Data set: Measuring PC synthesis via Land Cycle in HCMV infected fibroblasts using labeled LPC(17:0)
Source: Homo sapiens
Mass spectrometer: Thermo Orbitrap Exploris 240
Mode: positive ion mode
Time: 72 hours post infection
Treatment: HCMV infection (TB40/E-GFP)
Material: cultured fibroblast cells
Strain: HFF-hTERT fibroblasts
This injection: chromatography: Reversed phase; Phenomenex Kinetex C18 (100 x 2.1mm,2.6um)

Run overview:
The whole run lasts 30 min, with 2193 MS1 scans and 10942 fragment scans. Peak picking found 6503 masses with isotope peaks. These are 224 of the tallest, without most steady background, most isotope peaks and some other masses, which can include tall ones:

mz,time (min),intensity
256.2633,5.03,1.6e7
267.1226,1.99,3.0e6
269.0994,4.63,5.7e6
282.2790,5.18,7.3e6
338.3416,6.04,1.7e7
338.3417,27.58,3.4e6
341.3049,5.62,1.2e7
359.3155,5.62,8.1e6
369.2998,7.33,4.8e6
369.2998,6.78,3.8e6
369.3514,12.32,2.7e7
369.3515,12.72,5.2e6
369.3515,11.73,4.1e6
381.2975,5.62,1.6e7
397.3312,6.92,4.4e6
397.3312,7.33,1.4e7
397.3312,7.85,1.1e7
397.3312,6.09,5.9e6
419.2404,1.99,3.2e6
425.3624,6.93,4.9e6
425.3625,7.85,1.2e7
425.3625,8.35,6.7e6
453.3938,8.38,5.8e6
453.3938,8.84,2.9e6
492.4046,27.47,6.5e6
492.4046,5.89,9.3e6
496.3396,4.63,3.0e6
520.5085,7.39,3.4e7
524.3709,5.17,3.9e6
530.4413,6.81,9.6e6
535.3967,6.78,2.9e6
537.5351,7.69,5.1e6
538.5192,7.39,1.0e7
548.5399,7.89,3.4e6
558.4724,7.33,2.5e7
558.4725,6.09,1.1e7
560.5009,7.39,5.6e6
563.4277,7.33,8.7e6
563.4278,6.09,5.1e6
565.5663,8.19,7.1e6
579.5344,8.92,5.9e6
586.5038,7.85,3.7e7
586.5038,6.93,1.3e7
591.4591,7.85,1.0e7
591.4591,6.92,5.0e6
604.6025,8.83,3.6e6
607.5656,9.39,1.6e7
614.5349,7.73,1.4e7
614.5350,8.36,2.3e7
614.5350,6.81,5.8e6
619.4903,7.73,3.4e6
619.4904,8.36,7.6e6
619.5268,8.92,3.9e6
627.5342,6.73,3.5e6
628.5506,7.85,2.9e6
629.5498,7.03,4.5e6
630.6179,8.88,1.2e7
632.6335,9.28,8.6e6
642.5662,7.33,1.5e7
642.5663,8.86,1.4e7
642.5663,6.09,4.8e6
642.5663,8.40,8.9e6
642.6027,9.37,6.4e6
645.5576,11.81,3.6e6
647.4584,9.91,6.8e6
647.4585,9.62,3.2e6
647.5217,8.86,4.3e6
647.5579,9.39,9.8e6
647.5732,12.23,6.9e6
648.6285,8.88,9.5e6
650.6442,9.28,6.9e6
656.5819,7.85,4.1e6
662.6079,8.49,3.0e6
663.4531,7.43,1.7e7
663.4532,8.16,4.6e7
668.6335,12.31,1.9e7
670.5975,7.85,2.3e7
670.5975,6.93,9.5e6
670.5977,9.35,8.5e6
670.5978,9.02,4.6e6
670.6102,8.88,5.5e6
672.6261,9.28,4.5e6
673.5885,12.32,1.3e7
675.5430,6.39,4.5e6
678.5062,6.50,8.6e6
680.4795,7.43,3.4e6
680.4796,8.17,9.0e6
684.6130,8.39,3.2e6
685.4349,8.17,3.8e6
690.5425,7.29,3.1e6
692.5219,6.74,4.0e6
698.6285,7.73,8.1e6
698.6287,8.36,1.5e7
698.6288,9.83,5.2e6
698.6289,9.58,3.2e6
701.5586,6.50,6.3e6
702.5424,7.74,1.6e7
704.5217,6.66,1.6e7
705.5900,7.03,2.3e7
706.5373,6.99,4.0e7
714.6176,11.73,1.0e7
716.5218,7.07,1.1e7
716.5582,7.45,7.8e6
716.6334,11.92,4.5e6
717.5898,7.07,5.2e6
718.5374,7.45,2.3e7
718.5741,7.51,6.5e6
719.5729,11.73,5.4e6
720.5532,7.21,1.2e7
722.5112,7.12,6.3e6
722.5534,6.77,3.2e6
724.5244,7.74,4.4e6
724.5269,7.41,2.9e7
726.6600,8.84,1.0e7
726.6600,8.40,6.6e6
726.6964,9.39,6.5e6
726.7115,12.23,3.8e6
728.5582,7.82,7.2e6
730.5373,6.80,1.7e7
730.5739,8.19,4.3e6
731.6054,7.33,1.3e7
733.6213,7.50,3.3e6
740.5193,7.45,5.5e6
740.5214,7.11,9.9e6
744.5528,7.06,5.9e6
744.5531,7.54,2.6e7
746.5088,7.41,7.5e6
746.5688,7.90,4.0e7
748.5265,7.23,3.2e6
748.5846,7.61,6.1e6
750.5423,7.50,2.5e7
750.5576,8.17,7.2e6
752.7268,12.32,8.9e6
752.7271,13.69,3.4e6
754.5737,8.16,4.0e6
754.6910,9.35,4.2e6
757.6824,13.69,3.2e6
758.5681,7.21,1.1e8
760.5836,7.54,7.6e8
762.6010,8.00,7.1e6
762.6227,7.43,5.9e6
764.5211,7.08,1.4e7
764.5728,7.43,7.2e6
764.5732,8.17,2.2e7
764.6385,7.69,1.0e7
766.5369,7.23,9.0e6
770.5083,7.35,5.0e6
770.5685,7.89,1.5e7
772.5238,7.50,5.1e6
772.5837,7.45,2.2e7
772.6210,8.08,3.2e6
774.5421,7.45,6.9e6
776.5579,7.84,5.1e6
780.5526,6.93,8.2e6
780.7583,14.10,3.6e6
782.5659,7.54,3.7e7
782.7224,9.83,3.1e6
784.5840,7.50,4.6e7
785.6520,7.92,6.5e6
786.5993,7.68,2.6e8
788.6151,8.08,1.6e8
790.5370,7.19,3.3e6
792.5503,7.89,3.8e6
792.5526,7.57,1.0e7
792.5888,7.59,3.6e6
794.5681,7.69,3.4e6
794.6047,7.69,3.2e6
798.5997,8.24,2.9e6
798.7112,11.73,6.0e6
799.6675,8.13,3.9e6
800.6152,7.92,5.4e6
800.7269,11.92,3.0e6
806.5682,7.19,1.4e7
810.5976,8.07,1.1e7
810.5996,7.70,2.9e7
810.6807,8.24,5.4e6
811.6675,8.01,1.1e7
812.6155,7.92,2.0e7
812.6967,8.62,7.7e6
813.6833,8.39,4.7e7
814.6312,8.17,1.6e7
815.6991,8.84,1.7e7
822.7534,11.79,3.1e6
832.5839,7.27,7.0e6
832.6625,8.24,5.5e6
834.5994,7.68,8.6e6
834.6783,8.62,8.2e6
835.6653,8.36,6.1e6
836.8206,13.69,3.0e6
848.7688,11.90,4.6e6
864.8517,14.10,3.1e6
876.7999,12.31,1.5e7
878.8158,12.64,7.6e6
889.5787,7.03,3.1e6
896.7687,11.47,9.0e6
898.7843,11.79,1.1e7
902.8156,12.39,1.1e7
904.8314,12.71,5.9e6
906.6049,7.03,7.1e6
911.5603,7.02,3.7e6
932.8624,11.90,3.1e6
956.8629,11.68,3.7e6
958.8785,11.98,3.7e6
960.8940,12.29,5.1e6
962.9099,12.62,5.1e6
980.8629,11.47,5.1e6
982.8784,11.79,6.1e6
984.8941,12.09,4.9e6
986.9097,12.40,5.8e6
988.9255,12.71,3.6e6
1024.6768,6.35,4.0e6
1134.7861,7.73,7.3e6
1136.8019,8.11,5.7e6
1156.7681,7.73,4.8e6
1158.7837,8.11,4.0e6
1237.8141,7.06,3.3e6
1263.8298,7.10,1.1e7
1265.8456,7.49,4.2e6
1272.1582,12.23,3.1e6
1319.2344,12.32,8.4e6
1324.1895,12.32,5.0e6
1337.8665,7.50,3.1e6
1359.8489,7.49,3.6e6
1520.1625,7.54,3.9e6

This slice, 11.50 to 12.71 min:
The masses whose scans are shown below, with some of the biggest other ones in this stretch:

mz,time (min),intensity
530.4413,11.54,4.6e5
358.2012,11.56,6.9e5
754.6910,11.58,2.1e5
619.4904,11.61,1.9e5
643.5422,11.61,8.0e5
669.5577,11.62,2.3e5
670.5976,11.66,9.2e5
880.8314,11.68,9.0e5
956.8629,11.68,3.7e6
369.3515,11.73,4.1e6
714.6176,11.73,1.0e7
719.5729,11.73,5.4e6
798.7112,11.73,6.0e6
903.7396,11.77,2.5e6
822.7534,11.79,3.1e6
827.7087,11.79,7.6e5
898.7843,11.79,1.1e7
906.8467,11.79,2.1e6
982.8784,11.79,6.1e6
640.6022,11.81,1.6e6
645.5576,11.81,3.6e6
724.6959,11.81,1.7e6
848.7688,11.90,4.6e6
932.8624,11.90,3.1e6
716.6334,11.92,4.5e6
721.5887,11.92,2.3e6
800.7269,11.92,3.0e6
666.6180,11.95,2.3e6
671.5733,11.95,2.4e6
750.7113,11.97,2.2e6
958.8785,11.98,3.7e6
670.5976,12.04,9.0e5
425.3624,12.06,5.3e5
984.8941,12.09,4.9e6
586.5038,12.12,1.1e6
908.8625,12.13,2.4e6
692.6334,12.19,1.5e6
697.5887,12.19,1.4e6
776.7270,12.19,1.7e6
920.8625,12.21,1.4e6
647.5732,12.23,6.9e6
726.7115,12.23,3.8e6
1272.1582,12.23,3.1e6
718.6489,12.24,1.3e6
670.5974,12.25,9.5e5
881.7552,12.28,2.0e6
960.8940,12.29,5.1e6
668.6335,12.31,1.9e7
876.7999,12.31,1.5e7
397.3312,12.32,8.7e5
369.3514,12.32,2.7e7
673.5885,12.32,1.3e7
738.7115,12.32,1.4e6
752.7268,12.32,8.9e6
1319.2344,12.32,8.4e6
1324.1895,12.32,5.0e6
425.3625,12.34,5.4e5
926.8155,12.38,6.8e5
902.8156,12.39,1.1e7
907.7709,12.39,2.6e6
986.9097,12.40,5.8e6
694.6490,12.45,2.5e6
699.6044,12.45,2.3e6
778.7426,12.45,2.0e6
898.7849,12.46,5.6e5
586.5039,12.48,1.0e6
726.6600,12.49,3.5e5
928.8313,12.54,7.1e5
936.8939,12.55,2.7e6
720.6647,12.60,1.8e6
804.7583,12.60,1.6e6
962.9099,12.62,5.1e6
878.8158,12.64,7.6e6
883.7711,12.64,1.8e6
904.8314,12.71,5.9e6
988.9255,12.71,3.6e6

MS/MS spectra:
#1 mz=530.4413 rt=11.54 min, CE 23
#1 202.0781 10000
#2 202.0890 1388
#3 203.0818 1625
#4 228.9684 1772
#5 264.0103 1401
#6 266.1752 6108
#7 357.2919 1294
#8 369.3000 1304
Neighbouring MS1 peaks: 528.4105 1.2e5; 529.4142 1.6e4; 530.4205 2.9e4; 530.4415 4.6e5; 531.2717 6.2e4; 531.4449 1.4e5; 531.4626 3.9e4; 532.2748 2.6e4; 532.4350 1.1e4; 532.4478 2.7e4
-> Best ion formula, uncertain: C30H60NO6+.

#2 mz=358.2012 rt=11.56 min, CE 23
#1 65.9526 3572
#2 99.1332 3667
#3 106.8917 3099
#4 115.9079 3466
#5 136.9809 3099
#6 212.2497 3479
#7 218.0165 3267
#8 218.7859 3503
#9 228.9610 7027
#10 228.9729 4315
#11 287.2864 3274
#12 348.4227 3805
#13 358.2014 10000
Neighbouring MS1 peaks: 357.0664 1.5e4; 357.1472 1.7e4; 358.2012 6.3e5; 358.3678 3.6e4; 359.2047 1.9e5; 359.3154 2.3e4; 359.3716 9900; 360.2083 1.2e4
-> Ion formula C21H28NO4+; adduct and structure open. This scan alone may not settle the call.

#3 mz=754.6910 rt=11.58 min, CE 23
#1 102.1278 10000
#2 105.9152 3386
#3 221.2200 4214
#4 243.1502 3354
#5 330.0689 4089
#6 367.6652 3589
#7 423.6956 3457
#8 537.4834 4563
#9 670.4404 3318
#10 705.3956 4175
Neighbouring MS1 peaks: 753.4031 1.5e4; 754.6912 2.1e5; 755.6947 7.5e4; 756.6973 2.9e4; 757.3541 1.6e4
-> Best ion formula, uncertain: C46H92NO6+. Much of the strong signal is not assigned to this ion.

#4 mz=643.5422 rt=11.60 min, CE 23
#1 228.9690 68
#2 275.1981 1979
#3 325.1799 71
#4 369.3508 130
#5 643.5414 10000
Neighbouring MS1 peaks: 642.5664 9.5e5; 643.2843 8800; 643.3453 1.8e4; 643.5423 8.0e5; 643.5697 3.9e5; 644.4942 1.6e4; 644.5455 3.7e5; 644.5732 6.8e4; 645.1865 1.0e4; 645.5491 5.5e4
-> Likely the lipid CE 16:2 (C43H72O2, [M+Na]+). Confidence 0.79.
Annotated peaks:
- 643.5414 = C43H72NaO2+ precursor
- 369.3508 = C27H45+
- 275.1981 = C16H28NaO2+

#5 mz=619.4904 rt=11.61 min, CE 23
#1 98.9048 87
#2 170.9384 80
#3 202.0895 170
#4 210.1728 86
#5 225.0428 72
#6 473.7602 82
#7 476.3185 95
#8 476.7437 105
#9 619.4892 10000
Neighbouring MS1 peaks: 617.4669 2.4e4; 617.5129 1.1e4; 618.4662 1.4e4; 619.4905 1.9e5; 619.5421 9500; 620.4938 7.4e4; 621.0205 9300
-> Ion formula C36H68NaO6+; adduct and structure open. Another ion of the same compound would help confirm this.

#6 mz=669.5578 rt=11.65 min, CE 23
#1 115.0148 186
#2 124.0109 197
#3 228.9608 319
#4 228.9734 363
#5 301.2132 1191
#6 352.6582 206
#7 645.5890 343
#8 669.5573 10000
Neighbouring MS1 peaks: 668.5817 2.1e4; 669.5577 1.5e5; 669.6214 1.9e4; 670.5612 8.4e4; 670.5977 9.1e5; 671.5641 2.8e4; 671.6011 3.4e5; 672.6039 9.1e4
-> Ion formula C45H74NaO2+; adduct and structure open. This scan alone may not settle the call.

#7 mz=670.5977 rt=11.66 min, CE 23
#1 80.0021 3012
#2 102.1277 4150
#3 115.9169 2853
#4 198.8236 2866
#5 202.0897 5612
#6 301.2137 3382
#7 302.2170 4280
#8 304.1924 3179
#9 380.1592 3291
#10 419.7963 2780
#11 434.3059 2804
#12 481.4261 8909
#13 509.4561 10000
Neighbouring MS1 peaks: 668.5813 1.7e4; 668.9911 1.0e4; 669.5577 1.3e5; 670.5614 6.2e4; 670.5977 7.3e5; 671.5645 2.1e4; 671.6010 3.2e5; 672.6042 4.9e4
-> Best ion formula, uncertain: C40H80NO6+.

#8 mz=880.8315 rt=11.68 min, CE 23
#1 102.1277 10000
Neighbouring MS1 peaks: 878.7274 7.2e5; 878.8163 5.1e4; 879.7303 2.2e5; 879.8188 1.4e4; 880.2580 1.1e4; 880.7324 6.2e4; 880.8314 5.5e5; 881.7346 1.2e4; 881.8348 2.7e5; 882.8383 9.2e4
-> Ion formula C55H110NO6+; adduct and structure open. Confidence 0.94.

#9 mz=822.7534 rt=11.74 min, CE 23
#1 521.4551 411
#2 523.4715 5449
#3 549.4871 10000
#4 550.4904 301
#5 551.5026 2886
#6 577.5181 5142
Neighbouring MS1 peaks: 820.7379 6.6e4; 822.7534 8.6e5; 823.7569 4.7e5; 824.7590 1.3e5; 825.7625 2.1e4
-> Lipid: TG 48:1 (C51H96O6, [M+NH4]+).
Annotated peaks:
- 577.5181 = C37H69O4+
- 551.5026 = C35H67O4+
- 549.4871 = C35H65O4+
- 523.4715 = C33H63O4+
- 521.4551 = C33H61O4+

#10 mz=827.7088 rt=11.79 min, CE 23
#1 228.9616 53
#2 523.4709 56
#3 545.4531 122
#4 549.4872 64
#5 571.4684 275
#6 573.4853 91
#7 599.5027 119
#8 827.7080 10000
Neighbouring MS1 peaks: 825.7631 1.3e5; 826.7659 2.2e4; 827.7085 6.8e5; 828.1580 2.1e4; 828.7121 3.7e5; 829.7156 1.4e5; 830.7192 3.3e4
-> Elutes with scan 9, and together they fit one molecule, C51H96O6, as [M+NH4]+ there and [M+Na]+ here. So this ion is probably C51H96NaO6+.
Annotated peaks:
- 827.7080 = C51H96NaO6+ precursor
- 599.5027 = C37H68NaO4+
- 573.4853 = C35H66NaO4+
- 571.4684 = C35H64NaO4+
- 549.4872 = C35H65O4+
- 545.4531 = C33H62NaO4+

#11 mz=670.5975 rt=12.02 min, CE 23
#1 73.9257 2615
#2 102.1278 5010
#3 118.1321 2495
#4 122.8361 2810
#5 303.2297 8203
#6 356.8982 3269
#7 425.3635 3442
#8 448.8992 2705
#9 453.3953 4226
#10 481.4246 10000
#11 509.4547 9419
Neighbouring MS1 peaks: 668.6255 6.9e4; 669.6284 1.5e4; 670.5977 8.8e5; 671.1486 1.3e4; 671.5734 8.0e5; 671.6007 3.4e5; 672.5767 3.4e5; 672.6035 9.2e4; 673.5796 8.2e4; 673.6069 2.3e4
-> Ion formula C40H80NO6+; adduct and structure open. Confidence 0.96. Likely class: Glycerolipids.
Annotated peaks:
- 509.4547 = C32H61O4+
- 481.4246 = C30H57O4+
- 425.3635 = C26H49O4+

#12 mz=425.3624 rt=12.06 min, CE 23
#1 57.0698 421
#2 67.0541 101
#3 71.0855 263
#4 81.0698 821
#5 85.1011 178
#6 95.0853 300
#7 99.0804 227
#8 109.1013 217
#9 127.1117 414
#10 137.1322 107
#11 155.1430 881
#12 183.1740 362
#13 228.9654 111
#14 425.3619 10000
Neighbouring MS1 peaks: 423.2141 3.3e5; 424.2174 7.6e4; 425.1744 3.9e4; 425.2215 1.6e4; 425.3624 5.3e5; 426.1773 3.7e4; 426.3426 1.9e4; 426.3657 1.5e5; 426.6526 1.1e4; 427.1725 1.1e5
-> Ion formula C26H49O4+; adduct and structure open. Possibly formed in the source. Confidence 1.00.
Annotated peaks:
- 425.3619 = C26H49O4+ precursor
- 183.1740 = C12H23O+
- 155.1430 = C10H19O+
- 137.1322 = C10H17+
- 127.1117 = C8H15O+
- 109.1013 = C8H13+
- 99.0804 = C6H11O+
- 95.0853 = C7H11+
- 85.1011 = C6H13+
- 81.0698 = C6H9+
- 71.0855 = C5H11+
- 67.0541 = C5H7+
- 57.0698 = C4H9+

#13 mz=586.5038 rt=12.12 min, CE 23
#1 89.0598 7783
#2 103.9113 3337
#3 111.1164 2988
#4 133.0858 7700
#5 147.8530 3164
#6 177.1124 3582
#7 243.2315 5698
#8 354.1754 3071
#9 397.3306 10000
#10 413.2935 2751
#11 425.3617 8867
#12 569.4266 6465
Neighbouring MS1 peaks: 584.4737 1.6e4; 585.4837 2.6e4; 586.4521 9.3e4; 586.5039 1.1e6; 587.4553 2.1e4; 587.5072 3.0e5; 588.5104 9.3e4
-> Best ion formula, uncertain: C34H68NO6+.
Annotated peaks:
- 425.3617 = C26H49O4+
- 397.3306 = C24H45O4+
- 243.2315 = C15H31O2+
- 111.1164 = C8H15+

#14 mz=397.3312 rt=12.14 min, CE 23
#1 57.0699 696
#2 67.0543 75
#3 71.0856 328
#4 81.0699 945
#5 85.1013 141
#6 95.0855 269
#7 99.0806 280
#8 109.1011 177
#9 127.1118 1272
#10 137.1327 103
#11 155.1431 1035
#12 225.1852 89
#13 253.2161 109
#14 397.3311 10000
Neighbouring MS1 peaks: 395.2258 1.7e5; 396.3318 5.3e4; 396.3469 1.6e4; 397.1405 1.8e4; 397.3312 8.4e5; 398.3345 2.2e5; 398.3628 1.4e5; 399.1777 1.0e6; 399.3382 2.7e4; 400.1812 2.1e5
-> Ion formula C24H45O4+; adduct and structure open. Confidence 0.99. Likely class: Fatty Acyls. Possibly formed in the source.
Annotated peaks:
- 397.3311 = C24H45O4+ precursor
- 253.2161 = C16H29O2+
- 225.1852 = C14H25O2+
- 155.1431 = C10H19O+
- 137.1327 = C10H17+
- 127.1118 = C8H15O+
- 109.1011 = C8H13+
- 99.0806 = C6H11O+
- 95.0855 = C7H11+
- 85.1013 = C6H13+
- 81.0699 = C6H9+
- 71.0856 = C5H11+
- 67.0543 = C5H7+
- 57.0699 = C4H9+

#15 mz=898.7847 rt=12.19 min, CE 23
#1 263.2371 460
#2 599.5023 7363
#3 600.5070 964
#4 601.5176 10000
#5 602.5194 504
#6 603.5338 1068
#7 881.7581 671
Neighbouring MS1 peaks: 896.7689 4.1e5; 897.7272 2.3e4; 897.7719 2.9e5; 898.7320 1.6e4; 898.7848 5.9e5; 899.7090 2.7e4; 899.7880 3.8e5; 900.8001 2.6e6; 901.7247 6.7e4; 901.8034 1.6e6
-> [M+NH4]+ of TG 54:5, C57H100O6 (rule-based lipid annotation).
Annotated peaks:
- 881.7581 = C57H101O6+ (NH3 lost)
- 603.5338 = C39H71O4+
- 601.5176 = C39H69O4+
- 599.5023 = C39H67O4+
- 263.2371 = C18H31O+

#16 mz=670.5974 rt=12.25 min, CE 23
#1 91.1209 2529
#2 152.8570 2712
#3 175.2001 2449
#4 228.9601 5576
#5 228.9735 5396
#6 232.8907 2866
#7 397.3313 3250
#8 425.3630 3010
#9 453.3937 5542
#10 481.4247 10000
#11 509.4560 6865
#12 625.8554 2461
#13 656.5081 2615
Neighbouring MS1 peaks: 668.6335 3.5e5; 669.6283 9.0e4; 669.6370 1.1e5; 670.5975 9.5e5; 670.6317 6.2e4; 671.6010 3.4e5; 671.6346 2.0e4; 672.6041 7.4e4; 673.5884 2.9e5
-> C40H80NO6+; most likely C40H76O6 as [M+NH4]+. No structure assigned. Confidence 1.00. Likely class: Glycerolipids.
Annotated peaks:
- 509.4560 = C32H61O4+
- 481.4247 = C30H57O4+
- 453.3937 = C28H53O4+
- 425.3630 = C26H49O4+
- 397.3313 = C24H45O4+

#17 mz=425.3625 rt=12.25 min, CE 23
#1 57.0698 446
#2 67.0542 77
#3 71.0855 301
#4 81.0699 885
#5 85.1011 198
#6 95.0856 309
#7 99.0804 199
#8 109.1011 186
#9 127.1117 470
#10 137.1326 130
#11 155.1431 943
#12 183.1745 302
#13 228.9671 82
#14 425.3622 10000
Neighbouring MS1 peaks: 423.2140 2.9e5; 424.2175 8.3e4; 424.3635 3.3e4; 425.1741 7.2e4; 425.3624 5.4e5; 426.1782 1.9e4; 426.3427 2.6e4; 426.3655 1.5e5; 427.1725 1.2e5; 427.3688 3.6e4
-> Ion formula C26H49O4+; adduct and structure open. Confidence 1.00.
Annotated peaks:
- 425.3622 = C26H49O4+ precursor
- 183.1745 = C12H23O+
- 155.1431 = C10H19O+
- 137.1326 = C10H17+
- 127.1117 = C8H15O+
- 109.1011 = C8H13+
- 99.0804 = C6H11O+
- 95.0856 = C7H11+
- 85.1011 = C6H13+
- 81.0699 = C6H9+
- 71.0855 = C5H11+
- 67.0542 = C5H7+
- 57.0698 = C4H9+

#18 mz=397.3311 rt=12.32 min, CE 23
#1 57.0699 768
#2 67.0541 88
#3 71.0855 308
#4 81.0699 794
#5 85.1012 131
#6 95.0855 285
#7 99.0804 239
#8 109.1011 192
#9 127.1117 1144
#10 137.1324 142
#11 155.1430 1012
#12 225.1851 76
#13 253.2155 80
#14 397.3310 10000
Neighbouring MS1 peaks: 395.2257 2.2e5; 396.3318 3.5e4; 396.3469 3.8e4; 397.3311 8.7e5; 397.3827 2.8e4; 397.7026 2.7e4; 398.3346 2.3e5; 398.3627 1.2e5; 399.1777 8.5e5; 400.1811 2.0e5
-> Ion formula C24H45O4+; adduct and structure open. Confidence 0.99. Likely class: Fatty Acyls. Possibly formed in the source.
Annotated peaks:
- 397.3310 = C24H45O4+ precursor
- 253.2155 = C16H29O2+
- 225.1851 = C14H25O2+
- 155.1430 = C10H19O+
- 137.1324 = C10H17+
- 127.1117 = C8H15O+
- 109.1011 = C8H13+
- 99.0804 = C6H11O+
- 95.0855 = C7H11+
- 85.1012 = C6H13+
- 81.0699 = C6H9+
- 71.0855 = C5H11+
- 67.0541 = C5H7+
- 57.0699 = C4H9+

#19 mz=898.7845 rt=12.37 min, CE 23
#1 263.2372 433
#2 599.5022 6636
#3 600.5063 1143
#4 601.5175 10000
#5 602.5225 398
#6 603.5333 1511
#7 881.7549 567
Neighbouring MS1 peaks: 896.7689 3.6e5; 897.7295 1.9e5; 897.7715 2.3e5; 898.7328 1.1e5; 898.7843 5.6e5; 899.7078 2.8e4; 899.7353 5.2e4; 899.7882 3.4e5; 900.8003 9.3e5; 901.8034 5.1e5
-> C57H104NO6+; most likely C57H100O6 as [M+NH4]+. No structure assigned. Confidence 0.97. Likely class: Glycerolipids.
Annotated peaks:
- 603.5333 = C39H71O4+
- 601.5175 = C39H69O4+
- 599.5022 = C39H67O4+
- 263.2372 = C18H31O+

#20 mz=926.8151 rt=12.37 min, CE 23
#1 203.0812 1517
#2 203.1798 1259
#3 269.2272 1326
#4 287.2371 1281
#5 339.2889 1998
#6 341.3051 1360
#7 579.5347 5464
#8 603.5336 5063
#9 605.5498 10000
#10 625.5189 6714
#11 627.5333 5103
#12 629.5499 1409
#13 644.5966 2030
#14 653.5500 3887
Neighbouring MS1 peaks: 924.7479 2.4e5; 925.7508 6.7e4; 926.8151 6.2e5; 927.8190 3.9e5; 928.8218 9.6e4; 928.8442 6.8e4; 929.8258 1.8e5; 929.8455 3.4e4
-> Ion formula C59H108NO6+; adduct and structure open. Confidence 0.99. Likely class: Glycerolipids.
Annotated peaks:
- 653.5500 = C43H73O4+
- 644.5966 = C42H78NO3+
- 629.5499 = C41H73O4+
- 627.5333 = C41H71O4+
- 625.5189 = C41H69O4+
- 605.5498 = C39H73O4+
- 603.5336 = C39H71O4+
- 579.5347 = C37H71O4+
- 341.3051 = C21H41O3+
- 339.2889 = C21H39O3+
- 287.2371 = C20H31O+
- 269.2272 = C20H29+
- 203.1798 = C15H23+

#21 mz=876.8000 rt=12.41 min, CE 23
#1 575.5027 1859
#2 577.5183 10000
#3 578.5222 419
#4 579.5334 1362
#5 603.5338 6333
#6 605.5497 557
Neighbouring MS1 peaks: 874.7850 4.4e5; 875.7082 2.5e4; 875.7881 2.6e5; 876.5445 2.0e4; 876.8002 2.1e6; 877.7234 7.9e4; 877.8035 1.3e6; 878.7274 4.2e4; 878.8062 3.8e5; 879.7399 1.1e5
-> [M+NH4]+ of TG 52:2, C55H102O6 (rule-based lipid annotation).
Annotated peaks:
- 605.5497 = C39H73O4+
- 603.5338 = C39H71O4+
- 579.5334 = C37H71O4+
- 577.5183 = C37H69O4+
- 575.5027 = C37H67O4+

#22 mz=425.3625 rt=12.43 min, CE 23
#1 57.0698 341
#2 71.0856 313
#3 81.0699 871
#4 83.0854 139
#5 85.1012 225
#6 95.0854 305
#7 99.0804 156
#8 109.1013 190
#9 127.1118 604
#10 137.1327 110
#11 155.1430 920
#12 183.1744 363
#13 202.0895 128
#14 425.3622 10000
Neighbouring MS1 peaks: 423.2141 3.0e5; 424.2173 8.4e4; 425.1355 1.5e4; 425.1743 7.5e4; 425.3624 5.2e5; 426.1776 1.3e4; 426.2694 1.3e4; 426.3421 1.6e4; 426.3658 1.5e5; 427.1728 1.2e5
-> Ion formula C26H49O4+; adduct and structure open. Possibly formed in the source. Confidence 1.00.
Annotated peaks:
- 425.3622 = C26H49O4+ precursor
- 183.1744 = C12H23O+
- 155.1430 = C10H19O+
- 137.1327 = C10H17+
- 127.1118 = C8H15O+
- 109.1013 = C8H13+
- 99.0804 = C6H11O+
- 95.0854 = C7H11+
- 85.1012 = C6H13+
- 83.0854 = C6H11+
- 81.0699 = C6H9+
- 71.0856 = C5H11+
- 57.0698 = C4H9+

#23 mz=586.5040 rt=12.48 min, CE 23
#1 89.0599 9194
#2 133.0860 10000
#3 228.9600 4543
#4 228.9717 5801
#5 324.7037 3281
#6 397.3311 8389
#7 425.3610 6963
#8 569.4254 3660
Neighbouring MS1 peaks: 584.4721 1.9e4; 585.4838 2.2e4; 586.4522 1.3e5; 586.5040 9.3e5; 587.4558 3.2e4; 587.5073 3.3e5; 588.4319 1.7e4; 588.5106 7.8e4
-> Best ion formula, uncertain: C34H68NO6+.
Annotated peaks:
- 397.3311 = C24H45O4+

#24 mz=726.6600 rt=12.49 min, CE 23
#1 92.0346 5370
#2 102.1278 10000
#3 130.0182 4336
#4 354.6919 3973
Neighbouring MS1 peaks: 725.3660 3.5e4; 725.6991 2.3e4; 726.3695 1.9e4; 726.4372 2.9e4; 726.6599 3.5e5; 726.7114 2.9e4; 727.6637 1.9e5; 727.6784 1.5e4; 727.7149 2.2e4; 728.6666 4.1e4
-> Ion formula C44H88NO6+; adduct and structure open. Confidence 0.94.

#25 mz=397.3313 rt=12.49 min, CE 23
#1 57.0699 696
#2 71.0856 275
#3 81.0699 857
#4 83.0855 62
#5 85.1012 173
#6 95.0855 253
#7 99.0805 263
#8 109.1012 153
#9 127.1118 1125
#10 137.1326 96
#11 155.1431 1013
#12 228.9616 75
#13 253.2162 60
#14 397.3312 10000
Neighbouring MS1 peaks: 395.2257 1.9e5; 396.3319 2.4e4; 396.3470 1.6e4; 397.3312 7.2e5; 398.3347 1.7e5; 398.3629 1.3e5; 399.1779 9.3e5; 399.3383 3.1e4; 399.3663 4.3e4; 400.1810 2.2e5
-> Ion formula C24H45O4+; adduct and structure open. Confidence 0.99. Likely class: Fatty Acyls. Possibly formed in the source.
Annotated peaks:
- 397.3312 = C24H45O4+ precursor
- 253.2162 = C16H29O2+
- 155.1431 = C10H19O+
- 137.1326 = C10H17+
- 127.1118 = C8H15O+
- 109.1012 = C8H13+
- 99.0805 = C6H11O+
- 95.0855 = C7H11+
- 85.1012 = C6H13+
- 83.0855 = C6H11+
- 81.0699 = C6H9+
- 71.0856 = C5H11+
- 57.0699 = C4H9+

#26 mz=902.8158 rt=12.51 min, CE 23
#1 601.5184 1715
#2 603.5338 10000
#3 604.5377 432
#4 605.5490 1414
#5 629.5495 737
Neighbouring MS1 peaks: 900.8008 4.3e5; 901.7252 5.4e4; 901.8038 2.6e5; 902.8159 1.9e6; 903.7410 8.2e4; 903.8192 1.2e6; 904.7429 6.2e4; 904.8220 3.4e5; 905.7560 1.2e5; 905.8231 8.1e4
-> triacylglycerol; TG 54:3; C57H104O6; [M+NH4]+. Only the total of carbons and double bonds is known.
Annotated peaks:
- 629.5495 = C41H73O4+
- 605.5490 = C39H73O4+
- 603.5338 = C39H71O4+
- 601.5184 = C39H69O4+

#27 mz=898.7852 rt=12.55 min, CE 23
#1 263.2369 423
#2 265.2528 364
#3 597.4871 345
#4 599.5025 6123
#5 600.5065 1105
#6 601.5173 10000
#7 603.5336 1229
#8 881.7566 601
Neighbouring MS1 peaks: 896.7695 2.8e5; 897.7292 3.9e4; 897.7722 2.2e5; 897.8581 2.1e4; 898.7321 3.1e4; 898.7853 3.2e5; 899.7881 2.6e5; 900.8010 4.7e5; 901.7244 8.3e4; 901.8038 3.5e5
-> C57H104NO6+; most likely C57H100O6 as [M+NH4]+. No structure assigned. Confidence 0.97. Likely class: Glycerolipids.
Annotated peaks:
- 881.7566 = C57H101O6+ (NH3 lost)
- 603.5336 = C39H71O4+
- 601.5173 = C39H69O4+
- 599.5025 = C39H67O4+
- 263.2369 = C18H31O+

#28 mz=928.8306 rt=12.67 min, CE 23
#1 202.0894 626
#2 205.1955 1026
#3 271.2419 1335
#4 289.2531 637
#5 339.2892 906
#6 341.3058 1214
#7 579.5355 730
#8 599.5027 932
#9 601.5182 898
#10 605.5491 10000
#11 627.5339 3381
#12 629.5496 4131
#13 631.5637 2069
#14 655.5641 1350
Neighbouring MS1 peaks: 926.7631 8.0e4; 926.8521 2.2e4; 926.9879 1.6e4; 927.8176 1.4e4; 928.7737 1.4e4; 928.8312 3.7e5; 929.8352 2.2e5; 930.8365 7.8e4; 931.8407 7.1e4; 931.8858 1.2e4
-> Lipid: TG 56:4 (C59H106O6, [M+NH4]+). Sum composition; the individual chains are not resolved.
Annotated peaks:
- 655.5641 = C43H75O4+
- 629.5496 = C41H73O4+
- 627.5339 = C41H71O4+
- 605.5491 = C39H73O4+
- 601.5182 = C39H69O4+
- 599.5027 = C39H67O4+
- 579.5355 = C37H71O4+
- 341.3058 = C21H41O3+
- 339.2892 = C21H39O3+
- 289.2531 = C20H33O+
- 271.2419 = C20H31+
- 205.1955 = C15H25+

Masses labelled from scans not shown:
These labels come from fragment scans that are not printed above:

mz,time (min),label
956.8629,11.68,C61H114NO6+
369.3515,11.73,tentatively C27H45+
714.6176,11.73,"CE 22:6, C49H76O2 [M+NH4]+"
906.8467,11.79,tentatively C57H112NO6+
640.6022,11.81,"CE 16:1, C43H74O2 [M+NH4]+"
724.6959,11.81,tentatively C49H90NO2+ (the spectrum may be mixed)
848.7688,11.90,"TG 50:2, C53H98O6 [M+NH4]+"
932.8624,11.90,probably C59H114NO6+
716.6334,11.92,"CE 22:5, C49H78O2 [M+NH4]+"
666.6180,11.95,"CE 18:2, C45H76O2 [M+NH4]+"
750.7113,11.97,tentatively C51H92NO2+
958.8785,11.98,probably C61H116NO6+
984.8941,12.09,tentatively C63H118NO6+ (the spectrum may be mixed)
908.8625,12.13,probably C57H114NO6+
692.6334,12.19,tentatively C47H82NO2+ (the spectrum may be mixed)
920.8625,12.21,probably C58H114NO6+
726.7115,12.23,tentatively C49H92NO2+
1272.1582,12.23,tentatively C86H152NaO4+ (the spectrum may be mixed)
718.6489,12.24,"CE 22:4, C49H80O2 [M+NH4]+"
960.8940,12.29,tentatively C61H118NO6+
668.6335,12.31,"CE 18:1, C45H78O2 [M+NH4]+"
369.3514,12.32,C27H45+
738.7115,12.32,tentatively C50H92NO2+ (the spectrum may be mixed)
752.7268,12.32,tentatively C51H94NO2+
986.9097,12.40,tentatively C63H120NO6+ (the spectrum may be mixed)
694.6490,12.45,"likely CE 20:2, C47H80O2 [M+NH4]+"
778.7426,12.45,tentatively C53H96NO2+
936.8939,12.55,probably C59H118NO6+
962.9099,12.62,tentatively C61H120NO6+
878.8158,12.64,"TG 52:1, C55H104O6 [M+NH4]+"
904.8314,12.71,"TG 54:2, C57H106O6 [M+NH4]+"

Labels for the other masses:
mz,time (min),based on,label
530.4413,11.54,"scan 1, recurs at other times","tentatively C30H60NO6+ (perhaps background, or a peak's tail)"
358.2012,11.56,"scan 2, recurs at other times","probably C21H28NO4+ (perhaps background, or a peak's tail)"
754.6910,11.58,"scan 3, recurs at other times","tentatively C46H92NO6+ (the spectrum may be mixed) (perhaps background, or a peak's tail)"
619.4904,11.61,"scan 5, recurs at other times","probably C36H68NaO6+ (perhaps background, or a peak's tail)"
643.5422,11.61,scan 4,"likely CE 16:2, C43H72O2 [M+Na]+"
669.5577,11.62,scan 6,probably C45H74NaO2+
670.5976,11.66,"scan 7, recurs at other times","tentatively C40H80NO6+ (perhaps background, or a peak's tail)"
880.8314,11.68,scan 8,C55H110NO6+
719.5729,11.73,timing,probably [M+Na]+ of the molecule that gives 714.6176 (CE 22:6)
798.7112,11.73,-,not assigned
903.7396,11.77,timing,probably [M+Na]+ of the molecule that gives 898.7843 (TG 54:5)
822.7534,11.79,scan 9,"TG 48:1, C51H96O6 [M+NH4]+"
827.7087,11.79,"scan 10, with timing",probably [M+Na]+ of the molecule that gives 822.7534 (TG 48:1)
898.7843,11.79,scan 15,"TG 54:5, C57H100O6 [M+NH4]+"
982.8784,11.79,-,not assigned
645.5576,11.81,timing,probably [M+Na]+ of the molecule that gives 640.6022 (CE 16:1)
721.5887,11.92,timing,probably [M+Na]+ of the molecule that gives 716.6334 (CE 22:5)
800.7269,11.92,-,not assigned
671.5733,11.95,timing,probably [M+Na]+ of the molecule that gives 666.6180 (CE 18:2)
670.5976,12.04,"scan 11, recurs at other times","C40H80NO6+ (perhaps background, or a peak's tail)"
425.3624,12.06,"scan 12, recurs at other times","C26H49O4+ (perhaps background, or a peak's tail)"
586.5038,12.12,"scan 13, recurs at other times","tentatively C34H68NO6+ (perhaps background, or a peak's tail)"
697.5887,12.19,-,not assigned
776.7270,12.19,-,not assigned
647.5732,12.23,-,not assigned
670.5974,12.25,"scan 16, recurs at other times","probably C40H76O6 [M+NH4]+ (perhaps background, or a peak's tail)"
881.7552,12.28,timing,probably [M+Na]+ of the molecule that gives 876.7999 (TG 52:2)
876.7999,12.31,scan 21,"TG 52:2, C55H102O6 [M+NH4]+"
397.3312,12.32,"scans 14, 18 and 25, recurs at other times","C24H45O4+ (perhaps background, or a peak's tail)"
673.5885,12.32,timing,probably [M+Na]+ of the molecule that gives 668.6335 (CE 18:1)
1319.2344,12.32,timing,probably [2M+NH4]+ of the molecule that gives 668.6335 (CE 18:1)
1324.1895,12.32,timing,probably [2M+Na]+ of the molecule that gives 668.6335 (CE 18:1)
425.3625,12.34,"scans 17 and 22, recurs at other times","C26H49O4+ (perhaps background, or a peak's tail)"
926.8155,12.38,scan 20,C59H108NO6+
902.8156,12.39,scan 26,"TG 54:3, C57H104O6 [M+NH4]+"
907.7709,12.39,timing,probably [M+Na]+ of the molecule that gives 902.8156 (TG 54:3)
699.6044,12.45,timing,probably [M+Na]+ of the molecule that gives 694.6490 (likely CE 20:2)
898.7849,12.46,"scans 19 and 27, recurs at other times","probably C57H100O6 [M+NH4]+ (perhaps background, or a peak's tail)"
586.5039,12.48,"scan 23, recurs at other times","tentatively C34H68NO6+ (perhaps background, or a peak's tail)"
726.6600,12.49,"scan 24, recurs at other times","C44H88NO6+ (perhaps background, or a peak's tail)"
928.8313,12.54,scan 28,"TG 56:4, C59H106O6 [M+NH4]+"
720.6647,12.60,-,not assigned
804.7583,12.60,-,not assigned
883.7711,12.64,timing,probably [M+Na]+ of the molecule that gives 878.8158 (TG 52:1)
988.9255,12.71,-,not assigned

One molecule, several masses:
- At 11.73 min, 2 masses probably come from one molecule, CE 22:6 (C49H76O2): 714.6176 [M+NH4]+ and 719.5729 [M+Na]+.
- At 11.79 min, 2 masses probably come from one molecule, TG 54:5 (C57H100O6): 898.7843 [M+NH4]+ and 903.7396 [M+Na]+.
- At 11.79 min, 2 masses probably come from one molecule, TG 48:1 (C51H96O6): 822.7534 [M+NH4]+ and 827.7087 [M+Na]+.
- At 11.81 min, 2 masses probably come from one molecule, CE 16:1 (C43H74O2): 640.6022 [M+NH4]+ and 645.5576 [M+Na]+.
- At 11.92 min, 2 masses probably come from one molecule, CE 22:5 (C49H78O2): 716.6334 [M+NH4]+ and 721.5887 [M+Na]+.
- At 11.95 min, 2 masses probably come from one molecule, CE 18:2 (C45H76O2): 666.6180 [M+NH4]+ and 671.5733 [M+Na]+.
- At 12.31 min, 2 masses probably come from one molecule, TG 52:2 (C55H102O6): 876.7999 [M+NH4]+ and 881.7552 [M+Na]+.
- At 12.31 min, 4 masses probably come from one molecule, CE 18:1 (C45H78O2): 668.6335 [M+NH4]+, 673.5885 [M+Na]+, 1324.1895 [2M+Na]+ and 1319.2344 [2M+NH4]+.
- At 12.39 min, 2 masses probably come from one molecule, TG 54:3 (C57H104O6): 902.8156 [M+NH4]+ and 907.7709 [M+Na]+.
- At 12.45 min, 2 masses probably come from one molecule, likely CE 20:2 (C47H80O2): 694.6490 [M+NH4]+ and 699.6044 [M+Na]+.
- At 12.64 min, 2 masses probably come from one molecule, TG 52:1 (C55H104O6): 878.8158 [M+NH4]+ and 883.7711 [M+Na]+.